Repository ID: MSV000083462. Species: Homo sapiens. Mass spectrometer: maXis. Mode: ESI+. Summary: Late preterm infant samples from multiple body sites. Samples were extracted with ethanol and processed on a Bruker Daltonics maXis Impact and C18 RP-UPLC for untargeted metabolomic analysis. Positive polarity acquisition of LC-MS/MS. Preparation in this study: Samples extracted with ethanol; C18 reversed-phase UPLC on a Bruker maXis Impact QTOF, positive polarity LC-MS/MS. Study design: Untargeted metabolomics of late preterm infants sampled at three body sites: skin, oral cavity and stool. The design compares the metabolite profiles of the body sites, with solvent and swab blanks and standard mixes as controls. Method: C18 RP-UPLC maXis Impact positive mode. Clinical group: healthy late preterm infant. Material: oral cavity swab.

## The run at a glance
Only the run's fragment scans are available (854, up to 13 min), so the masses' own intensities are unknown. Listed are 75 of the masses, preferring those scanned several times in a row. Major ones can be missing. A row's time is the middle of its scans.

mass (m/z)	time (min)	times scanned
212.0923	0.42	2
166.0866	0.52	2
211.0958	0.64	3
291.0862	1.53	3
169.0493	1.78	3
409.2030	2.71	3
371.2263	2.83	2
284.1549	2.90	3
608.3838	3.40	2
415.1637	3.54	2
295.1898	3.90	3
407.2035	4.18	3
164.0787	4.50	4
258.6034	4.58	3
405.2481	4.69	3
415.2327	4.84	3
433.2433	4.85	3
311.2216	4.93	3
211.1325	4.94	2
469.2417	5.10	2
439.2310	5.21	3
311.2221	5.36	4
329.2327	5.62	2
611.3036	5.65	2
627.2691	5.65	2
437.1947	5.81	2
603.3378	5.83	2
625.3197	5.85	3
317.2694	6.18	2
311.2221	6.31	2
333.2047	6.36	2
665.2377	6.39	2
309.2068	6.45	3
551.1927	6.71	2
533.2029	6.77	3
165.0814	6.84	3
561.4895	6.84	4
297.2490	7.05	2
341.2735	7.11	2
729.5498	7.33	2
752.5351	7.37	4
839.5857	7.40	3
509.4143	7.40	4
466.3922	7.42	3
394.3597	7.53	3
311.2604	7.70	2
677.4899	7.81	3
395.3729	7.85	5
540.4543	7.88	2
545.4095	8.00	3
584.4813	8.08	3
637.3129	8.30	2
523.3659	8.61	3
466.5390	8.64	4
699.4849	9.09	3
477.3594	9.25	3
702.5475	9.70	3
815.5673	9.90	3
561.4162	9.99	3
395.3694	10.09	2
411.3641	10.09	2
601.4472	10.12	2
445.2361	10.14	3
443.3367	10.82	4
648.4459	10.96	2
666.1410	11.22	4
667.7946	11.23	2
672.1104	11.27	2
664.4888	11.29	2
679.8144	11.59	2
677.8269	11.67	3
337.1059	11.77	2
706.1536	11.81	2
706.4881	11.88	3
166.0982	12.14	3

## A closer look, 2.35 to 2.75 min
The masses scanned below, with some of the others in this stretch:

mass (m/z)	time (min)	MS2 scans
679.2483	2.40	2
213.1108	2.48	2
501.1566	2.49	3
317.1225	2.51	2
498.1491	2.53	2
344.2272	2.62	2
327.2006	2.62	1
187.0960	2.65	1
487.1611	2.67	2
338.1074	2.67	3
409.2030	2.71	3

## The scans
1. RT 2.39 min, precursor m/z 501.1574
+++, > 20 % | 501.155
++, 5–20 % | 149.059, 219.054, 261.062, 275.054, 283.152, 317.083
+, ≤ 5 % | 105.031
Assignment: Best ion formula, uncertain: C20H30NaO13+.
Peak assignments: 105.031: C5H6NaO+; 317.083: C11H18NaO9+; 501.155: C20H30NaO13+ (precursor)

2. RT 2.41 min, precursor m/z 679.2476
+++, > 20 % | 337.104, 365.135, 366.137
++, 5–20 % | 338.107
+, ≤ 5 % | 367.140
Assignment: Formula candidates: C29H43O18+, score 0.24.

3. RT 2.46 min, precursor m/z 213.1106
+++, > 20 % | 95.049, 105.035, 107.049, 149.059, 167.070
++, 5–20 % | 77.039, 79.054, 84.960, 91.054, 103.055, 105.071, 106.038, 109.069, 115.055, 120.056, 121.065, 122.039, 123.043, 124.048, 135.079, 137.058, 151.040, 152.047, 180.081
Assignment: Likely formula C11H16O4 ([M+H]+, ion C11H17O4+).
Chance of each structure for C11H16O4 [M+H]+: 4-(3-hydroxypropyl)-2,6-dimethoxyphenol, COc1cc(CCCO)cc(OC)c1O 11%; 2-[2-hydroxyethoxy(phenyl)methoxy]ethanol, OCCOC(OCCO)c1ccccc1 4%; other 85%
Peak assignments: 77.039: C6H5+; 79.054: C6H7+; 91.054: C7H7+; 95.049: C6H7O+; 103.055: C8H7+; 105.035: C7H5O+; 105.071: C8H9+; 107.049: C7H7O+; 115.055: C9H7+; 121.065: C8H9O+ (loss of C3H8O3); 123.043: C7H7O2+ (loss of C4H10O2); 135.079: C9H11O+ (loss of C2H6O3); 149.059: C9H9O2+; 151.040: C8H7O3+; 167.070: C9H11O3+ (loss of C2H6O)

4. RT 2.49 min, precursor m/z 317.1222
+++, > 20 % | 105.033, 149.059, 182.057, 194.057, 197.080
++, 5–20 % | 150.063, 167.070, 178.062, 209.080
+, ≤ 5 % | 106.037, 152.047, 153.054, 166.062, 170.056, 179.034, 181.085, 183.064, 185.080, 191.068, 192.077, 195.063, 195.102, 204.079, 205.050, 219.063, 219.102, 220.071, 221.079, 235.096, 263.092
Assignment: Best ion formula, uncertain: C14H21O8+. This spectrum alone may not be enough to confirm it.
Peak assignments: 105.033: C7H5O+; 149.059: C9H9O2+; 167.070: C9H11O3+; 197.080: C10H13O4+; 209.080: C11H13O4+; 235.096: C13H15O4+

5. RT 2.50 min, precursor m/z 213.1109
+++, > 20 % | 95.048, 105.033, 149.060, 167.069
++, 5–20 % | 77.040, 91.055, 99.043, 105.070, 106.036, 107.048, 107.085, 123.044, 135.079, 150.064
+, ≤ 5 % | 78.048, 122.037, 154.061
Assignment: Likely formula C11H16O4 ([M+H]+, ion C11H17O4+).
Chance of each structure for C11H16O4 [M+H]+: 4-(3-hydroxypropyl)-2,6-dimethoxyphenol, COc1cc(CCCO)cc(OC)c1O 11%; 2-[2-hydroxyethoxy(phenyl)methoxy]ethanol, OCCOC(OCCO)c1ccccc1 4%; other 85%
Peak assignments: 77.040: C6H5+; 91.055: C7H7+; 95.048: C6H7O+; 99.043: C5H7O2+; 105.033: C7H5O+; 105.070: C8H9+; 107.048: C7H7O+; 107.085: C8H11+; 123.044: C7H7O2+ (loss of C4H10O2); 135.079: C9H11O+ (loss of C2H6O3); 149.060: C9H9O2+; 167.069: C9H11O3+ (loss of C2H6O)

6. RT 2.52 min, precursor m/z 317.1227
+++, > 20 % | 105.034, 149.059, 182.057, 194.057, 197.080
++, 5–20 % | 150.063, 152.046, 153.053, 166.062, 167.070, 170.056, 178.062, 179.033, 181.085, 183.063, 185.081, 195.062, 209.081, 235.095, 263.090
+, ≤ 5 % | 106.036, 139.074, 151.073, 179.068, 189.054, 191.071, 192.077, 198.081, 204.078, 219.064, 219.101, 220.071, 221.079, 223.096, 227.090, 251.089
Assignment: [M+H]+ of C18H18O5; best candidate, uncertain: Diethylene glycol dibenzoate, O=C(OCCOCCOC(=O)c1ccccc1)c1ccccc1. The selected precursor is its M+2 isotope peak.

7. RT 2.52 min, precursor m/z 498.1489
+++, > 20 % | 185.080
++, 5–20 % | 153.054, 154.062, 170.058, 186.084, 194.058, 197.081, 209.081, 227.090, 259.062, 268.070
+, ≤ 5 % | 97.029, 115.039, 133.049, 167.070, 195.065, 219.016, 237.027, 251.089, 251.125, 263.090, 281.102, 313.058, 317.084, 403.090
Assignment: Best ion formula, uncertain: C19H29N3NaO9S+. Another ion of the same compound would help confirm this.
Peak assignments: 115.039: C5H7O3+

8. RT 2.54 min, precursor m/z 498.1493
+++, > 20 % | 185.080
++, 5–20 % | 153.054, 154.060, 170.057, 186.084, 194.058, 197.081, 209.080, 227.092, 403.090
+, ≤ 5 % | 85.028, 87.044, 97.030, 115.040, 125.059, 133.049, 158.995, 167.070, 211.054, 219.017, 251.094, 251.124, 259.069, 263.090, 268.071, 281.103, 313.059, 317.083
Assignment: Best ion formula, uncertain: C19H29N3NaO9S+. Another ion of the same compound would help confirm this.
Peak assignments: 115.040: C5H7O3+; 153.054: C8H9O3+

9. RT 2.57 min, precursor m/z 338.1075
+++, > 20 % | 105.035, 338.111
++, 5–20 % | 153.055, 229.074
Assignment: [M+Na]+ of C18H18O5; best candidate, uncertain: Diethylene glycol dibenzoate, O=C(OCCOCCOC(=O)c1ccccc1)c1ccccc1. The selected precursor is its M+1 isotope peak.

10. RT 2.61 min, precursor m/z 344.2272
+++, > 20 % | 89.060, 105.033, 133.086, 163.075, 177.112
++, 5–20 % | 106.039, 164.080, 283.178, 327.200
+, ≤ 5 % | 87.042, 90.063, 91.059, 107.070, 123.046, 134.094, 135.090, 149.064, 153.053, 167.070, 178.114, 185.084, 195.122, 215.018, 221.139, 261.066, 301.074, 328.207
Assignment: [M+NH4]+ of C14H30O8, probably heptaethylene glycol, OCCOCCOCCOCCOCCOCCOCCO. Class: Organooxygen compounds.
Chance of each structure for C14H30O8 [M+NH4]+: heptaethylene glycol, OCCOCCOCCOCCOCCOCCOCCO 88%; other 12%
Peak assignments: 89.060: C4H9O2+ (*CCOCCO); 105.033: C7H5O+; 107.070: C4H11O3+ (*OCCOCCO); 133.086: C6H13O3+ (*CCOCCOCCO); 163.075: C10H11O2+; 177.112: C8H17O4+ (*CCOCCOCCOCCO); 195.122: C8H19O5+ (*OCCOCCOCCOCCO); 283.178: C12H27O7+ (*OCCOCCOCCOCCOCCOCCO); 327.200: C14H31O8+ (loss of NH3)

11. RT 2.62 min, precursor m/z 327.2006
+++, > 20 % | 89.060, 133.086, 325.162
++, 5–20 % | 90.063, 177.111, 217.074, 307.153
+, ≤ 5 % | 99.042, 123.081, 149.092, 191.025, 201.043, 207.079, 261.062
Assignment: Appears at about the same time as scan 10, and the two masses fit one molecule, C14H30O8, as [M+NH4]+ there and [M+H]+ here. Without that clue: Likely formula C15H26N4O4 ([M+H]+, ion C15H27N4O4+). This scan alone may not settle the call.
Chance of each structure for C15H26N4O4 [M+H]+: CC=C(N)C(=O)N1CCCC1C(=O)NC(CCCCN)C(=O)O (in silico) 11%; other 89%

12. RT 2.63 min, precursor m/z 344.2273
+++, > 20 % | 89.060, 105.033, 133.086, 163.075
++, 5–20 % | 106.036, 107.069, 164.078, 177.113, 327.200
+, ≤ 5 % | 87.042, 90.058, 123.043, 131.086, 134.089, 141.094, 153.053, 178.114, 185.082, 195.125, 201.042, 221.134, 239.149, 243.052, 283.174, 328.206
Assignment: [M+NH4]+ of C14H30O8, probably heptaethylene glycol, OCCOCCOCCOCCOCCOCCOCCO. Class: Organooxygen compounds.
Chance of each structure for C14H30O8 [M+NH4]+: heptaethylene glycol, OCCOCCOCCOCCOCCOCCOCCO 88%; other 12%
Peak assignments: 89.060: C4H9O2+ (*CCOCCO); 105.033: C7H5O+; 107.069: C4H11O3+ (*OCCOCCO); 133.086: C6H13O3+ (*CCOCCOCCO); 163.075: C10H11O2+; 177.113: C8H17O4+ (*CCOCCOCCOCCO); 327.200: C14H31O8+ (loss of NH3)

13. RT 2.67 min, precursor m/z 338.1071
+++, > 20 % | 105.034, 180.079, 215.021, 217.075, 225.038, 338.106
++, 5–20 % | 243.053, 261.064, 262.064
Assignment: Best ion formula, uncertain: C18H18NaO5+. The selected precursor is its M+1 isotope peak.

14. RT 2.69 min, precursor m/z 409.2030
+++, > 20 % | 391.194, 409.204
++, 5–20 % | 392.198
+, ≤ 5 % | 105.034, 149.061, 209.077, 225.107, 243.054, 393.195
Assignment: Losses from the precursor: H2O to 391.194. Formula candidates: C23H26FN4O2+, score 0.81. If right, neutral C23H25FN4O2, [M+H]+.

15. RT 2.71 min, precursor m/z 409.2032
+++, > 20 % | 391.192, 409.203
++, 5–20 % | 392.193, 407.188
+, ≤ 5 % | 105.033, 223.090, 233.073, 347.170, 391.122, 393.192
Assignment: Losses from the precursor: H2O to 391.192.

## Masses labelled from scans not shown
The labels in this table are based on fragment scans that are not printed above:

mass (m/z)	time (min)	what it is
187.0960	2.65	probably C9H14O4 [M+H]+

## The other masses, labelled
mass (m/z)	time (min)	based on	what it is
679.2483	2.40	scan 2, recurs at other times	no label (perhaps background, or a peak's tail)
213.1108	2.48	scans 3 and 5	probably C11H16O4 [M+H]+
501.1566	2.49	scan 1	tentatively C20H30NaO13+
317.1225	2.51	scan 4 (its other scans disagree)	tentatively C14H21O8+
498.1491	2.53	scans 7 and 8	tentatively C19H29N3NaO9S+
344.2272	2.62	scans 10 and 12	likely heptaethylene glycol, C14H30O8 [M+NH4]+, usually a lab contaminant
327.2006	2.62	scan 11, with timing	probably C15H26N4O4 [M+H]+, though it may just be [M+H]+ of the molecule that gives 344.2272 (likely heptaethylene glycol), usually a lab contaminant
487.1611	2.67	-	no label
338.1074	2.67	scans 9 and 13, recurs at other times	perhaps an isotope peak of C18H18NaO5+ (perhaps background, or a peak's tail)
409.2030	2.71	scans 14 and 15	no label